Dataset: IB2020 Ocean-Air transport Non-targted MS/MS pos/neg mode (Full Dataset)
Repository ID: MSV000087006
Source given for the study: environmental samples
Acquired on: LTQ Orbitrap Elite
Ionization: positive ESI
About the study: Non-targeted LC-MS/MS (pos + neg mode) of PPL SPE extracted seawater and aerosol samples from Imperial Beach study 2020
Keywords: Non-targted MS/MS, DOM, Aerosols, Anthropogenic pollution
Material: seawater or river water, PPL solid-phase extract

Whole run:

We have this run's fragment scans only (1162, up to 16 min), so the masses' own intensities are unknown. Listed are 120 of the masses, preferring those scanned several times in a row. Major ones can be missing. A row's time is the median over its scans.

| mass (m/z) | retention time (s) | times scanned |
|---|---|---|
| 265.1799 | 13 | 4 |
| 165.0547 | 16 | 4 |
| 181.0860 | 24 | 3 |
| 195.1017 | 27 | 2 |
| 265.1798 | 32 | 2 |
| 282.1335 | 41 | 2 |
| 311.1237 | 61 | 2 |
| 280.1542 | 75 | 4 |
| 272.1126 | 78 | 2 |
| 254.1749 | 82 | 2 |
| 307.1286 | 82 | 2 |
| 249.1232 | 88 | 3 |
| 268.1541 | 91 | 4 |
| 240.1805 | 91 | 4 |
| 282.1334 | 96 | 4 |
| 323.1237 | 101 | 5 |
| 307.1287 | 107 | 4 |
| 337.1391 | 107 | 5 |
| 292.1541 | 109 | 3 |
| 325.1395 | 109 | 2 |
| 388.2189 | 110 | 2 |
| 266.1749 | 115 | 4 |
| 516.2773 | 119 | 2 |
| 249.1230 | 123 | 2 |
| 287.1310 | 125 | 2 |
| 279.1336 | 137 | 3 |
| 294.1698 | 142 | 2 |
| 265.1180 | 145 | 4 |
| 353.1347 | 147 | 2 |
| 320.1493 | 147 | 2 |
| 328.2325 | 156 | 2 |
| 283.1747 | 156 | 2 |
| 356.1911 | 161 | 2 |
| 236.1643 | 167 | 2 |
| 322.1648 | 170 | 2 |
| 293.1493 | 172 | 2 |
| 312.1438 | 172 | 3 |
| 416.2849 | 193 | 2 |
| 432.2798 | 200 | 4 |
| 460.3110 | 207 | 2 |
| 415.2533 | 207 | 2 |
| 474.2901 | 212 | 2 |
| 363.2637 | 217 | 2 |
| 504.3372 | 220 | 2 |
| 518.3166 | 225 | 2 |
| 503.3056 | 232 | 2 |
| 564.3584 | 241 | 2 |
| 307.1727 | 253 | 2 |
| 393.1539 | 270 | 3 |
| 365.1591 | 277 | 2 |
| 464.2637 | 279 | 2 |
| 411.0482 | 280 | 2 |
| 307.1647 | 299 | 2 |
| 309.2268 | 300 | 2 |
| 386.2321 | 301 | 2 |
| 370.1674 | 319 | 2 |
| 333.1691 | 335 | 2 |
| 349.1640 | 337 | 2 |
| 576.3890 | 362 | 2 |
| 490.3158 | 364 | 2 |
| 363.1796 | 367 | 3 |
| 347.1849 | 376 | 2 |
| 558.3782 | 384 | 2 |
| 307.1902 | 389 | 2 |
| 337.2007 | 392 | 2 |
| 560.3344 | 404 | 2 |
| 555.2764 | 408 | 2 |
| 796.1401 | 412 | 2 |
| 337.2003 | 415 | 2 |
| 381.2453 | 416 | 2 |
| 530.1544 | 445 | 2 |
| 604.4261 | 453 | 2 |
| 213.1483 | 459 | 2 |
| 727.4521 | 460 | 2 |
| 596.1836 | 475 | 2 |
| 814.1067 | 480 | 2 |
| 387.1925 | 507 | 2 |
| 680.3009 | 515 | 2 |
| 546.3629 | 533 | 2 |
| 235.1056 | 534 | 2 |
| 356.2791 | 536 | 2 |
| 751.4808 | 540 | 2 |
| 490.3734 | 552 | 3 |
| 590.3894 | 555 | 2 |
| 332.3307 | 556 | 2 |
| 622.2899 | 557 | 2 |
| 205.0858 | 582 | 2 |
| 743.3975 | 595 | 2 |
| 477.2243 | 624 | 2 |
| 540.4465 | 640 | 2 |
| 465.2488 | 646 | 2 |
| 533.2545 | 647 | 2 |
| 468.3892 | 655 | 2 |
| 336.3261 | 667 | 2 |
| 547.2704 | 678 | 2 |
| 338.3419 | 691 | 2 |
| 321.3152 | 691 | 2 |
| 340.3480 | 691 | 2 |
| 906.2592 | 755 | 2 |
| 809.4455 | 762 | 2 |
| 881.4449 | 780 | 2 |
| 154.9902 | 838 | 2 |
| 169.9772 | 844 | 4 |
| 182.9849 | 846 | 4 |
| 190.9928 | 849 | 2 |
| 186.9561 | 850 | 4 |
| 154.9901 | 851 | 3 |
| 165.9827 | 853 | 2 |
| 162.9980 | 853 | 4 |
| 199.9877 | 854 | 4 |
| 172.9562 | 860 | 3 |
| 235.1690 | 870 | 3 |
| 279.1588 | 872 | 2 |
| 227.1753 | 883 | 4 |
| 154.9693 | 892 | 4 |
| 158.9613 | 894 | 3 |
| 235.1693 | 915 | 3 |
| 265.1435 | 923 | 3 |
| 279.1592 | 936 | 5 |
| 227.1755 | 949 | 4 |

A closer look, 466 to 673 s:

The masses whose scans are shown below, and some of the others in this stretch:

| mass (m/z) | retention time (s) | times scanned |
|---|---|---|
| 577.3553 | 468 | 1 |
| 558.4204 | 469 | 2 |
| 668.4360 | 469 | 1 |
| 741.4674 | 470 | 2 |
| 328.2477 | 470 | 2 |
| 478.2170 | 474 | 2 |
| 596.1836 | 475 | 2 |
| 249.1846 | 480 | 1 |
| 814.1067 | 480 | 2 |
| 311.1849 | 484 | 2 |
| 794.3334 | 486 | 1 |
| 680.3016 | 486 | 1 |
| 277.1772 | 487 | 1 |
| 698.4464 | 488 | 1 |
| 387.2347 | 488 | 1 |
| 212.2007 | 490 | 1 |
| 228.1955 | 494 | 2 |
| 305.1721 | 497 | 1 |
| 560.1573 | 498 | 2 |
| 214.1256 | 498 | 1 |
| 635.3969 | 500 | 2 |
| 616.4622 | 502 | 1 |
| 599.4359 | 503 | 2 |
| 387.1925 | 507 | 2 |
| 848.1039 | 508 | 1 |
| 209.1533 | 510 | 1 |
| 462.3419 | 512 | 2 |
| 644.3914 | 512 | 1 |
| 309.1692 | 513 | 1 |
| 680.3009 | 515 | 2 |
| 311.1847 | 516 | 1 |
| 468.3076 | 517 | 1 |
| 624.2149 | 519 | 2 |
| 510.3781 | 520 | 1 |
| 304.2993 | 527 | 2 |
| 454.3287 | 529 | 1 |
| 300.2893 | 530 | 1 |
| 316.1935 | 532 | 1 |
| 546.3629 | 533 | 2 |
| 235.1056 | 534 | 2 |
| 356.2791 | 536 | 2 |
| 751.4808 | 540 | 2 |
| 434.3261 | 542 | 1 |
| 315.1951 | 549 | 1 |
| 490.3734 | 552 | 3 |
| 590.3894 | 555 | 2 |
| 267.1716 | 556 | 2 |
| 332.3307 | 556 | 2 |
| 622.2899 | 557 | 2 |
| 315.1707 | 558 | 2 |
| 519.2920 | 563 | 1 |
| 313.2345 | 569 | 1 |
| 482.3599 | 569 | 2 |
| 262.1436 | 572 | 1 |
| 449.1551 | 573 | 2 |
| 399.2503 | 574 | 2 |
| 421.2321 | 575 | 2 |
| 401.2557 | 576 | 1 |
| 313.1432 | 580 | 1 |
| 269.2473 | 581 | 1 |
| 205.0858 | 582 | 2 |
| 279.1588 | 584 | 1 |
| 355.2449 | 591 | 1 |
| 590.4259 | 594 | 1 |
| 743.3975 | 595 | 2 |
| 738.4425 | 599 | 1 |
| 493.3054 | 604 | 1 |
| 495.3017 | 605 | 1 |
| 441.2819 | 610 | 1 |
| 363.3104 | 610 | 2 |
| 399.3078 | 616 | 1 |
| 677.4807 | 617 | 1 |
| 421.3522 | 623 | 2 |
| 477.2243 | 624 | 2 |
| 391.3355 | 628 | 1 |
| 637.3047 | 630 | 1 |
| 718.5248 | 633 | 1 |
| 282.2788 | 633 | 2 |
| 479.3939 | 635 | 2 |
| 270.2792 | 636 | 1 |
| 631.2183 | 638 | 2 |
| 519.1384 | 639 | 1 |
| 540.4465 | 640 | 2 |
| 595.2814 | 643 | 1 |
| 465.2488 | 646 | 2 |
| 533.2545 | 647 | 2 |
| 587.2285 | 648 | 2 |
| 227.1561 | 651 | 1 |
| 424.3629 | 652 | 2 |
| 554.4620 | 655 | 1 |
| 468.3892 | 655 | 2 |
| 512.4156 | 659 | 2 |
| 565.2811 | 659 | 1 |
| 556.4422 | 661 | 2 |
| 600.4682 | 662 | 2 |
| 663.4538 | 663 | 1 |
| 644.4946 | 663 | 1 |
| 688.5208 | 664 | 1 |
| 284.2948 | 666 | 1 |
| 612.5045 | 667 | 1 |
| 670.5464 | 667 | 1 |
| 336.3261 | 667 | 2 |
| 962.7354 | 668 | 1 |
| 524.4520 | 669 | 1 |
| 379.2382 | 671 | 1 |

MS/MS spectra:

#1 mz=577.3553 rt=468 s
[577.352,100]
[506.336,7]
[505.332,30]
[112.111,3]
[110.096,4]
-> Ion C27H54NaO11+, likely [M+Na]+ of C27H54O11; structure open.
Peak formulas, by exact mass:
  505.332 = C24H50NaO9+ (loss of C3H4O2)
  577.352 = C27H54NaO11+ (precursor)
Possible structures for C27H54O11 [M+Na]+ (probability):
  CCCCCCCCOCCOCCOCCOCCOCCOCCOCCOCCOCCC(=O)O 51%
  other 49%

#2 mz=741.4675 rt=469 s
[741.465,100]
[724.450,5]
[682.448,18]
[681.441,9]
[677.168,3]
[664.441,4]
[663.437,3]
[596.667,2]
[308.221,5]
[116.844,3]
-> Tentative composition C45H66NaO7+. A better scan would help confirm this.

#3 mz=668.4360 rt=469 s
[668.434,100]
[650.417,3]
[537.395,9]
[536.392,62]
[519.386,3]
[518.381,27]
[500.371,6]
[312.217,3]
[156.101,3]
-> Tentative composition C36H62NO10+. A better scan would help confirm this.
Peak formulas, by exact mass:
  156.101 = C8H14NO2+
  500.371 = C31H50NO4+
  518.381 = C31H52NO5+
  536.392 = C31H54NO6+
  668.434 = C36H62NO10+ (precursor)

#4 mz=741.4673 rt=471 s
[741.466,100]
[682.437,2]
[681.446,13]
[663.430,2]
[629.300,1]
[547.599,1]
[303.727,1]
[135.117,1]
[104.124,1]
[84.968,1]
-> Tentative composition C45H66NaO7+. A better scan would help confirm this.
Peak formulas, by exact mass:
  135.117 = C10H15+
  681.446 = C43H62NaO5+ (loss of C2H4O2)
  741.466 = C45H66NaO7+ (precursor)

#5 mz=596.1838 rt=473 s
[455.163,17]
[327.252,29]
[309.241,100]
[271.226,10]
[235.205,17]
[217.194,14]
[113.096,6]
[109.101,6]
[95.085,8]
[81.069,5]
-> Losses from the precursor: C2H8NO4P to 455.163. Low-mass fragments fit 113.096 C7H13O+, 109.101 C8H13+, 95.085 C7H11+.

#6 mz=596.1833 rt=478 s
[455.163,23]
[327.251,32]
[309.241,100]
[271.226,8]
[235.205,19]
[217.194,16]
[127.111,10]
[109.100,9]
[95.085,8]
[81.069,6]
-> Losses from the precursor: C2H8NO4P to 455.163. Low-mass fragments fit 127.111 C8H15O+, 109.100 C8H13+, 95.085 C7H11+, 81.069 C6H9+.

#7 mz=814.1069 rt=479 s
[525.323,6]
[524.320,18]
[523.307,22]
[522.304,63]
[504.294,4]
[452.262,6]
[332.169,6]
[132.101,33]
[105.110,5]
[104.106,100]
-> Low-mass fragments fit 132.101 C6H14NO2+, 104.106 C5H14NO+.

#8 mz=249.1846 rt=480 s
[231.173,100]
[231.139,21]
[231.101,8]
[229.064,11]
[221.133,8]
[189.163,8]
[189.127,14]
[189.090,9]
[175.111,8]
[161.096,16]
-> Losses from the precursor: H2O to 231.173. Tentative formulas, best first: C16H25O2+, score 0.95. Top candidate: [M+H]+ of C16H24O2. Under C16H25O2+: fragment formulas: 231.173 C16H23O+, 189.163 C14H21+, 189.127 C13H17O+, 175.111 C12H15O+, 161.096 C11H13O+.

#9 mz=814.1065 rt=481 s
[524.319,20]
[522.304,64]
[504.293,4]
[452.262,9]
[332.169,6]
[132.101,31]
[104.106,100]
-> Low-mass fragments fit 132.101 C6H14NO2+, 104.106 C5H14NO+.

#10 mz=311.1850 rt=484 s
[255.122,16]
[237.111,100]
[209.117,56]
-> Ion C17H27O5+, likely [M+H]+ of C17H26O5; structure open.
Peak formulas, by exact mass:
  209.117 = C12H17O3+
  237.111 = C13H17O4+ (loss of C4H10O)
  255.122 = C13H19O5+ (loss of C4H8)

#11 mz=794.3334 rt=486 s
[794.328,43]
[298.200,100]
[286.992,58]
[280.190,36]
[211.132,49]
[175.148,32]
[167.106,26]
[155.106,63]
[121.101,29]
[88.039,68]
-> Low-mass fragments fit 167.106 C10H15O2+, 155.106 C9H15O2+, 121.101 C9H13+, 88.039 C3H6NO2+.

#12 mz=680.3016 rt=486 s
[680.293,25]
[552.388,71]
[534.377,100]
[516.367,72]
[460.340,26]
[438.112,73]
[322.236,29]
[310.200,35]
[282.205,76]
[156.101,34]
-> Low-mass fragments fit 156.101 C8H14NO2+.

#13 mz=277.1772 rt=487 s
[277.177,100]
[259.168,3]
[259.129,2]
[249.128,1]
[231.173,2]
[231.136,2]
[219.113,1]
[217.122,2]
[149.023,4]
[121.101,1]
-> The ion is C15H26NaO3+. This ion alone may not settle the call.

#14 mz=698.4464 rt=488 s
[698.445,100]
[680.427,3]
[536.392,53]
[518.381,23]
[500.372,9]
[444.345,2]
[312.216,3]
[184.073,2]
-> Losses from the precursor: C6H10O5 to 536.392, C6H12O6 to 518.381.

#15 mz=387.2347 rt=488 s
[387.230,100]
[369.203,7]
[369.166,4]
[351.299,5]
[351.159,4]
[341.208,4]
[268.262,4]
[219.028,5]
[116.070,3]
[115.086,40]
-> Low-mass fragments fit 116.070 C5H10NO2+, 115.086 C5H11N2O+.

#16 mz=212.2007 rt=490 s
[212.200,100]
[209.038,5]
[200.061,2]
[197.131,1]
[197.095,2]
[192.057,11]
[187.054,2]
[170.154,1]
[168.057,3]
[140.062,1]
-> Tentative composition C13H26NO+. A better scan would help confirm this.

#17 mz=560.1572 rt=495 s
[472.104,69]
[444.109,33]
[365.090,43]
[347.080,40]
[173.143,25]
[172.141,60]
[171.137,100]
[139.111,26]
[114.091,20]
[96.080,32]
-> Low-mass fragments fit 171.137 C10H19O2+, 139.111 C9H15O+, 114.091 C6H12NO+, 96.080 C6H10N+.

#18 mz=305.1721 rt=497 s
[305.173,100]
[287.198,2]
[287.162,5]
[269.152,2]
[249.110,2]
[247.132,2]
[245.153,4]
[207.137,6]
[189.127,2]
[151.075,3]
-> No annotation.

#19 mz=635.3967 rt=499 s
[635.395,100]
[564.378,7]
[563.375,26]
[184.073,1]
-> Tentative composition C30H60NaO12+.
Possible structures for C30H60O12 [M+Na]+ (probability):
  CCCCCCCCCOCCOCCOCCOCCOCCOCCOCCOCCOCCOCCC(=O)O (in silico) 16%
  other 84%

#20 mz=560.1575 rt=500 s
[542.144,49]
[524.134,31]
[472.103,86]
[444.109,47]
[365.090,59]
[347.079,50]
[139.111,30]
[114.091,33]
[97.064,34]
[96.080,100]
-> Losses from the precursor: H2O to 542.144, 2 H2O to 524.134. Low-mass fragments fit 139.111 C9H15O+, 114.091 C6H12NO+, 97.064 C6H9O+, 96.080 C6H10N+. Tentative formulas, best first: C30H27ClN3O6+, score 0.22.

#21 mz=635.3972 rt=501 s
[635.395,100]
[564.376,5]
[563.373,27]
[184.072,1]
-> Ion C30H60NaO12+, likely [M+Na]+ of C30H60O12; structure open. This ion alone may not settle the call.
Peak formulas, by exact mass:
  563.373 = C27H56NaO10+ (loss of C3H4O2)
  635.395 = C30H60NaO12+ (precursor)

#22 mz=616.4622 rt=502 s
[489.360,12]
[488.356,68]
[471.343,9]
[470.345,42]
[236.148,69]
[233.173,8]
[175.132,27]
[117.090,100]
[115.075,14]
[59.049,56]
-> The ion is C30H66NO11+. A better scan would help confirm this.
Peak formulas, by exact mass:
  59.049 = C3H7O+
  115.075 = C6H11O2+
  117.090 = C6H13O2+
  175.132 = C9H19O3+
  236.148 = C10H22NO5+

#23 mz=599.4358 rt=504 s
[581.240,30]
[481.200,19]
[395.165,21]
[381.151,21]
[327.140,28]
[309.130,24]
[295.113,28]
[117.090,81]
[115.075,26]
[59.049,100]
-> Likely PPG (10), CC(O)COC(C)COC(C)COC(C)COC(C)COC(C)COC(C)COC(C)COC(C)COC(C)CO or a close isomer (C30H62O11, [M+H]+). Likely class: Organooxygen compounds.
Peak formulas, by exact mass:
  59.049 = C3H7O+
  115.075 = C6H11O2+
  117.090 = C6H13O2+
Possible structures for C30H62O11 [M+H]+ (probability):
  PPG (10), CC(O)COC(C)COC(C)COC(C)COC(C)COC(C)COC(C)COC(C)COC(C)COC(C)CO 43%
  CC(O)COC(C)COC(C)COC(C)COC(C)COCC(C)OCC(C)OCC(C)OCC(C)OCC(C)O 22%
  other 35%

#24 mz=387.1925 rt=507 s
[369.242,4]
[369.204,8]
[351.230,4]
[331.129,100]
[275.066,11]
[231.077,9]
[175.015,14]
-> Tentative composition C21H27N2O5+. A better scan would help confirm this.

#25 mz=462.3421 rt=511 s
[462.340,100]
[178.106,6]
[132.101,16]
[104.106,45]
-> The ion is C24H48NO7+.
Peak formulas, by exact mass:
  104.106 = C5H14NO+
  132.101 = C6H14NO2+
  178.106 = C7H16NO4+
  462.340 = C24H48NO7+ (precursor)

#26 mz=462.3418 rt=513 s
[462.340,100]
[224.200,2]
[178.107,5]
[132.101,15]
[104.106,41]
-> Tentatively LDGCC 14:0, CCCCCCCCCCCCCC(=O)OCC(O)COC(OCC[N+](C)(C)C)C(=O)[O-] or a related isomer (C24H47NO7, [M+H]+).
Peak formulas, by exact mass:
  104.106 = C5H14NO+
  132.101 = C6H14NO2+
  178.107 = C7H16NO4+
  224.200 = C14H26NO+
  462.340 = C24H48NO7+ (precursor)

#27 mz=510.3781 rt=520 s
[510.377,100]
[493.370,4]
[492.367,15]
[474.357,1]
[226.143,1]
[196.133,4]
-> The ion is C29H52NO6+.
Peak formulas, by exact mass:
  196.133 = C11H18NO2+
  226.143 = C12H20NO3+
  474.357 = C29H48NO4+ (loss of 2 H2O)
  492.367 = C29H50NO5+ (loss of H2O)
  510.377 = C29H52NO6+ (precursor)
Possible structures for C29H51NO6 [M+H]+ (probability):
  CCCCCCCCCCCCCCCCCC1(C)OC(=O)C(CN2C(=O)CCC2C(=O)OC)C1O 11%
  CCCCCCCC(O)CCCCCCC(C(=O)O)C(O)CCC1(O)CC(CC2=CCN=C2)CC1O 7%
  other 82%

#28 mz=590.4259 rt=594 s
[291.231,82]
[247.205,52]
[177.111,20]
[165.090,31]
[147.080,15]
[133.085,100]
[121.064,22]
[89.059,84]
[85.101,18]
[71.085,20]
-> The ion is C31H60NO9+.
Peak formulas, by exact mass:
  71.085 = C5H11+
  85.101 = C6H13+
  121.064 = C8H9O+
  147.080 = C10H11O+
  165.090 = C10H13O2+
  247.205 = C17H27O+
  291.231 = C19H31O2+

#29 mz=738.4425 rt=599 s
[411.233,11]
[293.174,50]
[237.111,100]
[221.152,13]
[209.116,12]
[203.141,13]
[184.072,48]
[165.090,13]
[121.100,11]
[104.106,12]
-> Low-mass fragments fit 104.106 C5H14NO+.

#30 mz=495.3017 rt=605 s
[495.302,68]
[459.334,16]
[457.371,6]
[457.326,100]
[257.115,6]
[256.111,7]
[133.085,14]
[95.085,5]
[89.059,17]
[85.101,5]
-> Low-mass fragments fit 133.085 C6H13O3+, 95.085 C7H11+, 89.059 C4H9O2+.

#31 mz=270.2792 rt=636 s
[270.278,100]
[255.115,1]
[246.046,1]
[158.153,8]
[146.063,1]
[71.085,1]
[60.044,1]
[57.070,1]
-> Ion C17H36NO+, likely [M+H]+ of C17H35NO; structure open.
Peak formulas, by exact mass:
  57.070 = C4H9+
  60.044 = C2H6NO+
  71.085 = C5H11+
  158.153 = C9H20NO+
  270.278 = C17H36NO+ (precursor)
Possible structures for C17H35NO [M+H]+ (probability):
  N,N-bis(2-ethylhexyl)formamide, CCCCC(CC)CN(C=O)CC(CC)CCCC 28%
  N,N-dioctylformamide, CCCCCCCCN(C=O)CCCCCCCC 6%
  N-octylnonanamide, CCCCCCCCNC(=O)CCCCCCCC 4%
  other 62%

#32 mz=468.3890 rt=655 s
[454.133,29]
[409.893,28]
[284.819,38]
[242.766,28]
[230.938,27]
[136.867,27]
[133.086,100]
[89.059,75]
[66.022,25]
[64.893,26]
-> Tentative composition C24H54NO7+.

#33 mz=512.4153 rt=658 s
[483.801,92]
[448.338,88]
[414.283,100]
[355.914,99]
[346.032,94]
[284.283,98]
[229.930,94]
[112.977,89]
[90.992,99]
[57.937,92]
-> The ion is C26H58NO8+. A better scan would help confirm this.

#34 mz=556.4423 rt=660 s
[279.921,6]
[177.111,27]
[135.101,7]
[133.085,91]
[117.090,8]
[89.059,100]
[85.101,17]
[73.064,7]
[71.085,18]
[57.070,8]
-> Likely Octaethylene glycol monododecyl ether, CCCCCCCCCCCCOCCOCCOCCOCCOCCOCCOCCOCCO or a close isomer (C28H58O9, [M+NH4]+). Likely class: Organooxygen compounds.
Peak formulas, by exact mass:
  57.070 = C4H9+
  71.085 = C5H11+
  73.064 = C4H9O+
  85.101 = C6H13+
  89.059 = C4H9O2+
  117.090 = C6H13O2+
  133.085 = C6H13O3+
  135.101 = C6H15O3+
  177.111 = C8H17O4+

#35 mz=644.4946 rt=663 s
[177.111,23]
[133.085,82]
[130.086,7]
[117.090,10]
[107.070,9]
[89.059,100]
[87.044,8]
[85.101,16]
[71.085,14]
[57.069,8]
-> Tentatively CCCCCCCCCCCCOCCOCCOCCOCCOCCOCCOCCOCCOCCOCCO or a related isomer (C32H66O11, [M+NH4]+).
Peak formulas, by exact mass:
  57.069 = C4H9+
  71.085 = C5H11+
  85.101 = C6H13+
  87.044 = C4H7O2+
  89.059 = C4H9O2+
  107.070 = C4H11O3+
  117.090 = C6H13O2+
  133.085 = C6H13O3+
  177.111 = C8H17O4+

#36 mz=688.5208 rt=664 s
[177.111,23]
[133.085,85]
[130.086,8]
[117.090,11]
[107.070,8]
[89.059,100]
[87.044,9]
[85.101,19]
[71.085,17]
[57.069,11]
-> Tentatively CCCCCCCCCCCCOCCOCCOCCOCCOCCOCCOCCOCCOCCOCCOCCO or a related isomer (C34H70O12, [M+NH4]+).
Peak formulas, by exact mass:
  57.069 = C4H9+
  71.085 = C5H11+
  85.101 = C6H13+
  87.044 = C4H7O2+
  89.059 = C4H9O2+
  107.070 = C4H11O3+
  117.090 = C6H13O2+
  133.085 = C6H13O3+
  177.111 = C8H17O4+

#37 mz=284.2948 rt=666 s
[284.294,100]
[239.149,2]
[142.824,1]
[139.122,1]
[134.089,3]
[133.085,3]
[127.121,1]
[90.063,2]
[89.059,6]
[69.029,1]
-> The ion is C18H38NO+. A better scan would help confirm this.

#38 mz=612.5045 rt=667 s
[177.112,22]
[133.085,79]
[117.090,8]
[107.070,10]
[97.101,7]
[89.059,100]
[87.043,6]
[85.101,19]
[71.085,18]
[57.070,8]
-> Tentatively CCCCCCCCCCCCCCCCOCCOCCOCCOCCOCCOCCOCCOCCO or a related isomer (C32H66O9, [M+NH4]+).
Peak formulas, by exact mass:
  57.070 = C4H9+
  71.085 = C5H11+
  85.101 = C6H13+
  87.043 = C4H7O2+
  97.101 = C7H13+
  107.070 = C4H11O3+
  117.090 = C6H13O2+

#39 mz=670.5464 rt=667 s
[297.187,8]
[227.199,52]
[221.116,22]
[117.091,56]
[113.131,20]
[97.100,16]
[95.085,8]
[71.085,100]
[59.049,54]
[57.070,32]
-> Ion C35H76NO10+, likely [M+NH4]+ of C35H72O10; structure open. A better scan would help confirm this.
Peak formulas, by exact mass:
  57.070 = C4H9+
  59.049 = C3H7O+
  71.085 = C5H11+
  95.085 = C7H11+
  97.100 = C7H13+
  113.131 = C8H17+
  117.091 = C6H13O2+
  221.116 = C13H17O3+
  227.199 = C14H27O2+
Possible structures for C35H72O10 [M+NH4]+ (probability):
  CCCCCCCCOCC(C)OCC(C)OCC(C)OCC(C)OCC(C)OCC(C)OCC(C)OCC(C)OCC(C)O (in silico) 11%
  other 89%

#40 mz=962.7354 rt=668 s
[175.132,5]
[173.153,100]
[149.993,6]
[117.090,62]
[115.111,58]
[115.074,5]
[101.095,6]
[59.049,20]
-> Tentative composition C49H104NO16+.
Peak formulas, by exact mass:
  59.049 = C3H7O+
  101.095 = C6H13O+
  115.074 = C6H11O2+
  115.111 = C7H15O+
  117.090 = C6H13O2+
  173.153 = C10H21O2+
  175.132 = C9H19O3+
Possible structures for C49H100O16 [M+NH4]+ (probability):
  CCCCOCC(C)OCC(C)OCC(C)OCC(C)OCC(C)OCC(C)OCC(C)OCC(C)OCC(C)OCC(C)OCC(C)OCC(C)OCC(C)OCC(C)OCC(C)O (in silico) 13%
  other 87%

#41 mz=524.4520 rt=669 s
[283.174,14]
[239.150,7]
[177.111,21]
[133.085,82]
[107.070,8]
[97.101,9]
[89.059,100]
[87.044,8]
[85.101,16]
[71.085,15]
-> Tentatively CCCCCCCCCCCCCCCCOCCOCCOCCOCCOCCOCCO or a related isomer (C28H58O7, [M+NH4]+). Likely class: Organooxygen compounds.
Peak formulas, by exact mass:
  71.085 = C5H11+
  85.101 = C6H13+
  87.044 = C4H7O2+
  97.101 = C7H13+
  107.070 = C4H11O3+
  283.174 = C12H27O7+

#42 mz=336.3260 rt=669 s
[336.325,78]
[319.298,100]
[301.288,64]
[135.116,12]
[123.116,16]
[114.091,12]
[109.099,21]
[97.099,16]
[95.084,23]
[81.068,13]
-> Tentatively the lipid FA 22:2 amide (C22H41NO, [M+H]+).
Peak formulas, by exact mass:
  114.091 = C6H12NO+
  123.116 = C9H15+
  135.116 = C10H15+
  301.288 = C22H37+ (loss of H2O + NH3)
  319.298 = C22H39O+ (loss of NH3)
  336.325 = C22H42NO+ (precursor)

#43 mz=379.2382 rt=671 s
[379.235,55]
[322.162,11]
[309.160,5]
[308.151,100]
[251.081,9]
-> Ion C24H31N2O2+, likely [M+H]+ of C24H30N2O2; structure open. Likely class: Anthracenes.
Peak formulas, by exact mass:
  251.081 = C15H11N2O2+
  308.151 = C19H20N2O2+•
  379.235 = C24H31N2O2+ (precursor)
Possible structures for C24H30N2O2 [M+H]+ (probability):
  1,4-bis(pentylamino)anthracene-9,10-dione, CCCCCNc1ccc(NCCCCC)c2c1C(=O)c1ccccc1C2=O 48%
  1,4-bis(3-methylbutylamino)anthracene-9,10-dione, CC(C)CCNc1ccc(NCCC(C)C)c2c1C(=O)c1ccccc1C2=O 5%
  1,4-bis(2-methylbutylamino)anthracene-9,10-dione, CCC(C)CNc1ccc(NCC(C)CC)c2c1C(=O)c1ccccc1C2=O 4%
  1,5-bis(pentylamino)anthracene-9,10-dione, CCCCCNc1cccc2c1C(=O)c1cccc(NCCCCC)c1C2=O 3%
  other 40%

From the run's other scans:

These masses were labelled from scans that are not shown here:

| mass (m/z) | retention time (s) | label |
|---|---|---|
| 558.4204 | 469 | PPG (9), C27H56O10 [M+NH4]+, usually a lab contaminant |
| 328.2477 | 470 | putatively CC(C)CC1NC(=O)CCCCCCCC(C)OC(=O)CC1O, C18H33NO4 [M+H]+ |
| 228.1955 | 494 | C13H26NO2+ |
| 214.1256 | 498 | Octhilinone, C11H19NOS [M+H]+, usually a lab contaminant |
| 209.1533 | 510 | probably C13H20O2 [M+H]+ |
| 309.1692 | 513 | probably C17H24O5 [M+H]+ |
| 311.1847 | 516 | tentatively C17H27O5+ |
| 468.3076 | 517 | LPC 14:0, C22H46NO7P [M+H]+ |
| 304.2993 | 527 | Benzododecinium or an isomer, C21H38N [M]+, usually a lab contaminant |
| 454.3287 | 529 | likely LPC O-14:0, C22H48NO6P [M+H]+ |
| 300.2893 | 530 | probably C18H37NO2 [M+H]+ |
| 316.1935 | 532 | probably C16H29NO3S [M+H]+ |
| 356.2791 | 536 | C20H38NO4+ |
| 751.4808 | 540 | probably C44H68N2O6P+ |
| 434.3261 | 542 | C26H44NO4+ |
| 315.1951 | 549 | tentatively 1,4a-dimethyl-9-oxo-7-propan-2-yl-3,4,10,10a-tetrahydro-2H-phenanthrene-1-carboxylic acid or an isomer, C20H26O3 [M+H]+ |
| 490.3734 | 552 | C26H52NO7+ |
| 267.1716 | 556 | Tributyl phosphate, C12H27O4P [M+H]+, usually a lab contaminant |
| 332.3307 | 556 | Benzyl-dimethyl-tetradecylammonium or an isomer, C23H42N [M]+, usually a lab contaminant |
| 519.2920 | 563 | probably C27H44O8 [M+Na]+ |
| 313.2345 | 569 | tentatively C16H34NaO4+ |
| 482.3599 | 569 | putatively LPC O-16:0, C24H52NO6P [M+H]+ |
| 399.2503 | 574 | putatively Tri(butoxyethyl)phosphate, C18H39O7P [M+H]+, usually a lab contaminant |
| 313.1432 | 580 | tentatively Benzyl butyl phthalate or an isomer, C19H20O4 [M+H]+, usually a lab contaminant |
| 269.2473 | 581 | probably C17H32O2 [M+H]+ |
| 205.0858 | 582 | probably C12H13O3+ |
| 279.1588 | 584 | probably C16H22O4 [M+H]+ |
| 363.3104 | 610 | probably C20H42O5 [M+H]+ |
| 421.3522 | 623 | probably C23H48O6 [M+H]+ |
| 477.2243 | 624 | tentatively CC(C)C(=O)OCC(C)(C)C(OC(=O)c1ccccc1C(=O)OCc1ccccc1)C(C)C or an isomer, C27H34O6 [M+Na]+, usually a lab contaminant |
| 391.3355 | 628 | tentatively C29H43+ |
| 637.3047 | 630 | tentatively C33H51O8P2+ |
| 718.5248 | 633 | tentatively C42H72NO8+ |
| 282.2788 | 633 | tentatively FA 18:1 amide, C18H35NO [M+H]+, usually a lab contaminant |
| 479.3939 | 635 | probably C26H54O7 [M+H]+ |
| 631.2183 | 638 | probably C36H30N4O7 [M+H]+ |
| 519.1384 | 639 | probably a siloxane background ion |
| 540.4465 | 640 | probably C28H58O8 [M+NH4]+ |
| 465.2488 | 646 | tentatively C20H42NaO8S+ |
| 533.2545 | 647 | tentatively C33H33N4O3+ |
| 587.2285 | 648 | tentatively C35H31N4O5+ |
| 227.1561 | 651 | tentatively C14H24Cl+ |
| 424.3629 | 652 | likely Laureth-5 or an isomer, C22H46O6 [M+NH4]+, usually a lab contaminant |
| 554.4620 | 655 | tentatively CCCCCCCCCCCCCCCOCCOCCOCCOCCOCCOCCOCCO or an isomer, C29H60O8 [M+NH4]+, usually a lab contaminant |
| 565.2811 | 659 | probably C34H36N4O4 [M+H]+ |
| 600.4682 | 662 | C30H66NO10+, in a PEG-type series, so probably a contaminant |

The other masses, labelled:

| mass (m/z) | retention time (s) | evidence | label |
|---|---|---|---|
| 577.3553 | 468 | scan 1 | probably C27H54O11 [M+Na]+ |
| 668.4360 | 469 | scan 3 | tentatively C36H62NO10+ |
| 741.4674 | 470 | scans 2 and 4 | tentatively C45H66NaO7+ |
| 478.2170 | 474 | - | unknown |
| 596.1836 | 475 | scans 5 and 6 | unknown |
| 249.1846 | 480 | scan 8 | unknown |
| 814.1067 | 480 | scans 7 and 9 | unknown |
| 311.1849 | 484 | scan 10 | probably C17H26O5 [M+H]+ |
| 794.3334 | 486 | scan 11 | unknown |
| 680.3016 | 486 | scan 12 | unknown |
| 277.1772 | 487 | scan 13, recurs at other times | probably C15H26NaO3+ (perhaps background, or a peak's tail) |
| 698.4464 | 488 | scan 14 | unknown |
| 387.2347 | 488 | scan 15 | unknown |
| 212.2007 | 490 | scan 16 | tentatively C13H26NO+ |
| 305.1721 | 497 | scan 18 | unknown |
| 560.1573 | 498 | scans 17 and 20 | unknown |
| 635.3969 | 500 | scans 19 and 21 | probably C30H60O12 [M+Na]+ |
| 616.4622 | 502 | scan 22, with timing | probably [M+NH4]+ of the molecule that gives 599.4359 (likely PPG (10) or an isomer), usually a lab contaminant |
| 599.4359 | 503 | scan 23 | likely PPG (10) or an isomer, C30H62O11 [M+H]+, usually a lab contaminant |
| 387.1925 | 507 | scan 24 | tentatively C21H27N2O5+ |
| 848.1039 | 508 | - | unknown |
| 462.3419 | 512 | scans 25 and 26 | tentatively LDGCC 14:0 or an isomer, C24H47NO7 [M+H]+ |
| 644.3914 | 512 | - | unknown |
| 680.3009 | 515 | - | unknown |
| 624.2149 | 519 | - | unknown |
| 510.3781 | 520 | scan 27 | C29H52NO6+ |
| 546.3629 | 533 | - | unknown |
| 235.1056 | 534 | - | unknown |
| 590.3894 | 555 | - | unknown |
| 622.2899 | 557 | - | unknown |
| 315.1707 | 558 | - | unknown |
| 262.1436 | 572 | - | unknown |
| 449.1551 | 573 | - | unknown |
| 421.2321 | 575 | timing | probably [M+Na]+ of the molecule that gives 399.2503 (putatively Tri(butoxyethyl)phosphate), usually a lab contaminant |
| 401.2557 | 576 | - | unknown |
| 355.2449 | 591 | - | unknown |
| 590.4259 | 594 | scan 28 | C31H60NO9+ |
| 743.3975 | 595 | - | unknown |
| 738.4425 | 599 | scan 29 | unknown |
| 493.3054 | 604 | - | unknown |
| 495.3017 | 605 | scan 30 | unknown |
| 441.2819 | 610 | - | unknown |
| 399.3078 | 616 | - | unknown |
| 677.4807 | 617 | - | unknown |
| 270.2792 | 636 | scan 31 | probably C17H35NO [M+H]+ |
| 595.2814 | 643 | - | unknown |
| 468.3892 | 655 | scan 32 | tentatively C24H54NO7+, in a PEG-type series, so probably a contaminant |
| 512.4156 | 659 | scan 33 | probably C26H58NO8+, in a PEG-type series, so probably a contaminant |
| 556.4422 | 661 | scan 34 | likely Octaethylene glycol monododecyl ether or an isomer, C28H58O9 [M+NH4]+, usually a lab contaminant |
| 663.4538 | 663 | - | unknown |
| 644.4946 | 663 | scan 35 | tentatively CCCCCCCCCCCCOCCOCCOCCOCCOCCOCCOCCOCCOCCOCCO or an isomer, C32H66O11 [M+NH4]+, usually a lab contaminant |
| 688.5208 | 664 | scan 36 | tentatively CCCCCCCCCCCCOCCOCCOCCOCCOCCOCCOCCOCCOCCOCCOCCO or an isomer, C34H70O12 [M+NH4]+, usually a lab contaminant |
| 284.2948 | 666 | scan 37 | probably C18H38NO+ |
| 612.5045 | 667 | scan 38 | tentatively CCCCCCCCCCCCCCCCOCCOCCOCCOCCOCCOCCOCCOCCO or an isomer, C32H66O9 [M+NH4]+, usually a lab contaminant |
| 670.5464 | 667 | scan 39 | probably C35H72O10 [M+NH4]+ |
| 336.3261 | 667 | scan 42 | tentatively FA 22:2 amide, C22H41NO [M+H]+, usually a lab contaminant |
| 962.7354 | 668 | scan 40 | tentatively C49H104NO16+ |
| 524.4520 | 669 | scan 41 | tentatively CCCCCCCCCCCCCCCCOCCOCCOCCOCCOCCOCCO or an isomer, C28H58O7 [M+NH4]+, usually a lab contaminant |
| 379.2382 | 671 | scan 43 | probably C24H30N2O2 [M+H]+ |

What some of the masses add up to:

- At 503 s, 2 masses probably come from one molecule, likely PPG (10) or an isomer (C30H62O11), usually a lab contaminant: 599.4359 [M+H]+ and 616.4622 [M+NH4]+.
- At 574 s, 2 masses probably come from one molecule, putatively Tri(butoxyethyl)phosphate (C18H39O7P), usually a lab contaminant: 399.2503 [M+H]+ and 421.2321 [M+Na]+.